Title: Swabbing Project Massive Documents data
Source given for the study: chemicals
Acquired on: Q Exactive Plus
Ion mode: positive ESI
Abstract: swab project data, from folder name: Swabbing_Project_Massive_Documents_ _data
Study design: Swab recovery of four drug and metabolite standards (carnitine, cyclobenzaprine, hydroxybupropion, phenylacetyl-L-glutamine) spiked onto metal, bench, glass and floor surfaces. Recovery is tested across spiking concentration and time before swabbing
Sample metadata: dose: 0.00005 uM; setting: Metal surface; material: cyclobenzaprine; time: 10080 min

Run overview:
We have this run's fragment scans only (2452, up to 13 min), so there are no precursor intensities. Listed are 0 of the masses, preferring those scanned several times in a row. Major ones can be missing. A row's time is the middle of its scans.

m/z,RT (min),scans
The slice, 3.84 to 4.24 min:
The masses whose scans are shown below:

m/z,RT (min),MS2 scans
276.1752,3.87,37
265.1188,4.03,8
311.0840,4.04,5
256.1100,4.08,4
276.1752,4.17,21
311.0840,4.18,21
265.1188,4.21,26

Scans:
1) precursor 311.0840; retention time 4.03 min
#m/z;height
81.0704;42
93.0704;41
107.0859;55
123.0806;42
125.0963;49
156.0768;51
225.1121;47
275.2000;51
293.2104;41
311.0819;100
[M+H]+ of C12H14N4O4S; probably Sulfadimethoxine, COc1cc(NS(=O)(=O)c2ccc(N)cc2)nc(OC)n1 or a near isomer. Class: Benzene and substituted derivatives. This scan alone may not settle the call.
Peak assignments:
81.0704 C6H9+
93.0704 C7H9+
107.0859 C8H11+
123.0806 C8H11O+
125.0963 C8H13O+
156.0768 C6H10N3O2+
225.1121 C10H15N3O3+•
311.0819 C12H15N4O4S+ precursor
Chance of each structure for C12H14N4O4S [M+H]+:
Sulfadimethoxine, COc1cc(NS(=O)(=O)c2ccc(N)cc2)nc(OC)n1: 35%
Sulfadoxine, COc1ncnc(NS(=O)(=O)c2ccc(N)cc2)c1OC: 7%
sulphamoprine, COc1cc(OC)nc(NS(=O)(=O)c2ccc(N)cc2)n1: 5%
not listed: 53%

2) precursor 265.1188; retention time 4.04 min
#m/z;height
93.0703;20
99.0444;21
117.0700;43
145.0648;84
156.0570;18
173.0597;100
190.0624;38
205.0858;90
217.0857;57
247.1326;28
Tentative composition C13H17N2O4+.
Peak assignments:
93.0703 C7H9+
99.0444 C5H7O2+
117.0700 C9H9+
145.0648 C10H9O+
156.0570 C11H8O+•
173.0597 C11H9O2+ (C2H8N2O2 lost)
190.0624 C11H10O3+•
205.0858 C12H13O3+ (CH4N2O lost)

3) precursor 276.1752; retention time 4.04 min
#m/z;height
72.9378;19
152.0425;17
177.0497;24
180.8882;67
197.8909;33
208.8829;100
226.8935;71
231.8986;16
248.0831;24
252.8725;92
Tentative composition C20H22N+. Much of the strong signal is not assigned to this ion.

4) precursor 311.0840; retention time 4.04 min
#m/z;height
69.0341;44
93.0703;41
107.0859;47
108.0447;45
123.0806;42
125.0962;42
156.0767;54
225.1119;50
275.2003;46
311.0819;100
[M+H]+ of C12H14N4O4S; probably Sulfadimethoxine, COc1cc(NS(=O)(=O)c2ccc(N)cc2)nc(OC)n1 or a near isomer. This scan alone may not settle the call.
Peak assignments:
69.0341 C4H5O+
93.0703 C7H9+
107.0859 C8H11+
108.0447 C6H6NO+
123.0806 C8H11O+
125.0962 C8H13O+
156.0767 C6H10N3O2+
225.1119 C10H15N3O3+•
311.0819 C12H15N4O4S+ precursor
Chance of each structure for C12H14N4O4S [M+H]+:
Sulfadimethoxine, COc1cc(NS(=O)(=O)c2ccc(N)cc2)nc(OC)n1: 35%
Sulfadoxine, COc1ncnc(NS(=O)(=O)c2ccc(N)cc2)c1OC: 7%
sulphamoprine, COc1cc(OC)nc(NS(=O)(=O)c2ccc(N)cc2)n1: 5%
not listed: 53%

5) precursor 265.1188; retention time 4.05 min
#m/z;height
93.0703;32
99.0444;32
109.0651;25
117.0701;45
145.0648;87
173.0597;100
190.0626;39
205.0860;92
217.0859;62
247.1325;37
Tentative composition C13H17N2O4+.
Peak assignments:
93.0703 C7H9+
99.0444 C5H7O2+
109.0651 C7H9O+
117.0701 C9H9+
145.0648 C10H9O+
173.0597 C11H9O2+ (C2H8N2O2 lost)
190.0626 C11H10O3+•
205.0860 C12H13O3+ (CH4N2O lost)

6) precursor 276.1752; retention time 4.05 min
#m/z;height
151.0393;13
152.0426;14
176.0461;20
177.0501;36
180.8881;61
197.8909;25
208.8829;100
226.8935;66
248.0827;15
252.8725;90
Tentative composition C20H22N+. Much of the strong signal is not assigned to this ion.

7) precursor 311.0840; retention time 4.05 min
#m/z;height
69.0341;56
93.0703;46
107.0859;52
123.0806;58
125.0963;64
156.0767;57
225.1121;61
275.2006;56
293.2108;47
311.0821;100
[M+H]+ of C12H14N4O4S; probably Sulfadimethoxine, COc1cc(NS(=O)(=O)c2ccc(N)cc2)nc(OC)n1 or a near isomer. This scan alone may not settle the call.
Peak assignments:
69.0341 C4H5O+
93.0703 C7H9+
107.0859 C8H11+
123.0806 C8H11O+
125.0963 C8H13O+
156.0767 C6H10N3O2+
225.1121 C10H15N3O3+•
311.0821 C12H15N4O4S+ precursor
Chance of each structure for C12H14N4O4S [M+H]+:
Sulfadimethoxine, COc1cc(NS(=O)(=O)c2ccc(N)cc2)nc(OC)n1: 35%
Sulfadoxine, COc1ncnc(NS(=O)(=O)c2ccc(N)cc2)c1OC: 7%
sulphamoprine, COc1cc(OC)nc(NS(=O)(=O)c2ccc(N)cc2)n1: 5%
not listed: 53%

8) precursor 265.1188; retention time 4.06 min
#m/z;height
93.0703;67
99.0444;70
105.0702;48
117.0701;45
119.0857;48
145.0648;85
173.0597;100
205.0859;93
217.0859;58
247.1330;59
Tentative composition C13H17N2O4+.
Peak assignments:
93.0703 C7H9+
99.0444 C5H7O2+
105.0702 C8H9+
117.0701 C9H9+
119.0857 C9H11+
145.0648 C10H9O+
173.0597 C11H9O2+ (C2H8N2O2 lost)
205.0859 C12H13O3+ (CH4N2O lost)

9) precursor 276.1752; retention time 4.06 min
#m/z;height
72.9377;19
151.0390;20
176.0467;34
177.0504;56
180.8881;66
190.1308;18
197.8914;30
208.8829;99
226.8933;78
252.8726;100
Tentative composition C20H22N+. Much of the strong signal is not assigned to this ion.

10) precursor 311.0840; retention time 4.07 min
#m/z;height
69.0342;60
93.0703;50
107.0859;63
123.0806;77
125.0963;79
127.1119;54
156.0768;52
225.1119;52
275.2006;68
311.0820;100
[M+H]+ of C12H14N4O4S; probably Sulfadimethoxine, COc1cc(NS(=O)(=O)c2ccc(N)cc2)nc(OC)n1 or a near isomer. This scan alone may not settle the call.
Peak assignments:
69.0342 C4H5O+
93.0703 C7H9+
107.0859 C8H11+
123.0806 C8H11O+
125.0963 C8H13O+
156.0768 C6H10N3O2+
225.1119 C10H15N3O3+•
311.0820 C12H15N4O4S+ precursor
Chance of each structure for C12H14N4O4S [M+H]+:
Sulfadimethoxine, COc1cc(NS(=O)(=O)c2ccc(N)cc2)nc(OC)n1: 35%
Sulfadoxine, COc1ncnc(NS(=O)(=O)c2ccc(N)cc2)c1OC: 7%
sulphamoprine, COc1cc(OC)nc(NS(=O)(=O)c2ccc(N)cc2)n1: 5%
not listed: 53%

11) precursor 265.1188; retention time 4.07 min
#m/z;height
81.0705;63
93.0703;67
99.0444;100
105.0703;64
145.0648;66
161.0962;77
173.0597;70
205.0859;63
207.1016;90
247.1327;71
[M+H]+ of C13H16N2O4, probably Phenylacetylglutamine, NC(=O)CCC(NC(=O)Cc1ccccc1)C(=O)O. Class: Carboxylic acids and derivatives. This scan alone may not settle the call.
Peak assignments:
81.0705 C6H9+
93.0703 C7H9+ (*Cc1ccccc1)
99.0444 C5H7O2+
105.0703 C8H9+
145.0648 C10H9O+
161.0962 C11H13O+
173.0597 C11H9O2+ (C2H8N2O2 lost)
205.0859 C12H13O3+ (CH4N2O lost)
207.1016 C12H15O3+ (CH2N2O lost)
Chance of each structure for C13H16N2O4 [M+H]+:
Phenylacetylglutamine, NC(=O)CCC(NC(=O)Cc1ccccc1)C(=O)O: 75%
(2-phenylacetyl) (2S)-2,5-diamino-5-oxopentanoate, NC(=O)CCC(N)C(=O)OC(=O)Cc1ccccc1: 4%
not listed: 21%

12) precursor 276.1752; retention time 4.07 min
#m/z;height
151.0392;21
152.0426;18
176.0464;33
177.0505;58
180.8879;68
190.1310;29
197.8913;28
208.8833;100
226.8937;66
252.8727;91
Tentative composition C20H22N+. This scan alone may not settle the call. Much of the strong signal is not assigned to this ion.

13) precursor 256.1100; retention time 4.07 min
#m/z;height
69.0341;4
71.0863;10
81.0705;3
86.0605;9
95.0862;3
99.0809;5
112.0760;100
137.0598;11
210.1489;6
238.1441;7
Tentative composition C13H19ClNO2+. This spectrum alone may not be enough to confirm it.
Peak assignments:
69.0341 C4H5O+
71.0863 C5H11+
86.0605 C4H8NO+
99.0809 C6H11O+
112.0760 C6H10NO+
137.0598 C8H9O2+
Chance of each structure for C13H18ClNO2 [M+H]+:
Radafaxine, CC1NC(C)(C)COC1(O)c1cccc(Cl)c1: 12%
hydroxybupropion, CC(NC(C)(C)CO)C(=O)c1cccc(Cl)c1: 3%
not listed: 85%

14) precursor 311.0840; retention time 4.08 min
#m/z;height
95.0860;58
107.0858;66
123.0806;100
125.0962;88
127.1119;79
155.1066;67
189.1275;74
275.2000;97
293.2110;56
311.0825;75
[M+H]+ of C12H14N4O4S; probably Sulfadimethoxine, COc1cc(NS(=O)(=O)c2ccc(N)cc2)nc(OC)n1 or a near isomer. This scan alone may not settle the call.
Peak assignments:
95.0860 C7H11+
107.0858 C8H11+
123.0806 C8H11O+
125.0962 C8H13O+
155.1066 C9H15O2+
189.1275 C11H15N3+•
311.0825 C12H15N4O4S+ precursor
Chance of each structure for C12H14N4O4S [M+H]+:
Sulfadimethoxine, COc1cc(NS(=O)(=O)c2ccc(N)cc2)nc(OC)n1: 31%
Sulfadoxine, COc1ncnc(NS(=O)(=O)c2ccc(N)cc2)c1OC: 6%
sulphamoprine, COc1cc(OC)nc(NS(=O)(=O)c2ccc(N)cc2)n1: 5%
not listed: 58%

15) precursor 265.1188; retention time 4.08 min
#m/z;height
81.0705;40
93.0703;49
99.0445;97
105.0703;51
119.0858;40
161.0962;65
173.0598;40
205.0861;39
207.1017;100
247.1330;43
[M+H]+ of C13H16N2O4, probably Phenylacetylglutamine, NC(=O)CCC(NC(=O)Cc1ccccc1)C(=O)O. Class: Carboxylic acids and derivatives. This scan alone may not settle the call.
Peak assignments:
81.0705 C6H9+
93.0703 C7H9+ (*Cc1ccccc1)
99.0445 C5H7O2+
105.0703 C8H9+
119.0858 C9H11+
161.0962 C11H13O+
173.0598 C11H9O2+ (C2H8N2O2 lost)
205.0861 C12H13O3+ (CH4N2O lost)
207.1017 C12H15O3+ (CH2N2O lost)
Chance of each structure for C13H16N2O4 [M+H]+:
Phenylacetylglutamine, NC(=O)CCC(NC(=O)Cc1ccccc1)C(=O)O: 75%
(2-phenylacetyl) (2S)-2,5-diamino-5-oxopentanoate, NC(=O)CCC(N)C(=O)OC(=O)Cc1ccccc1: 4%
not listed: 21%

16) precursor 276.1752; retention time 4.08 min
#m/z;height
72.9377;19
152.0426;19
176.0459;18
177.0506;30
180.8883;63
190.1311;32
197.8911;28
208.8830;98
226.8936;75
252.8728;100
Tentative composition C20H22N+. Much of the strong signal is not assigned to this ion.

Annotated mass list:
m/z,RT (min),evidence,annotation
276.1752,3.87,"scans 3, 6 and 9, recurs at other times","tentatively C20H22N+ (the spectrum may be mixed) (perhaps background, or a peak's tail)"
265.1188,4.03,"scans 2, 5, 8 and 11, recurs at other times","likely Phenylacetylglutamine, C13H16N2O4 [M+H]+ (perhaps background, or a peak's tail)"
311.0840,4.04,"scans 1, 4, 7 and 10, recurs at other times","likely Sulfadimethoxine or an isomer, C12H14N4O4S [M+H]+, often an added standard (perhaps background, or a peak's tail)"
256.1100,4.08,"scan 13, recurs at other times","tentatively C13H19ClNO2+ (perhaps background, or a peak's tail)"
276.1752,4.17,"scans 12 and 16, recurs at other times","tentatively C20H22N+ (the spectrum may be mixed) (perhaps background, or a peak's tail)"
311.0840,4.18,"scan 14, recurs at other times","likely Sulfadimethoxine or an isomer, C12H14N4O4S [M+H]+, often an added standard (perhaps background, or a peak's tail)"
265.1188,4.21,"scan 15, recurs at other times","likely Phenylacetylglutamine, C13H16N2O4 [M+H]+ (perhaps background, or a peak's tail)"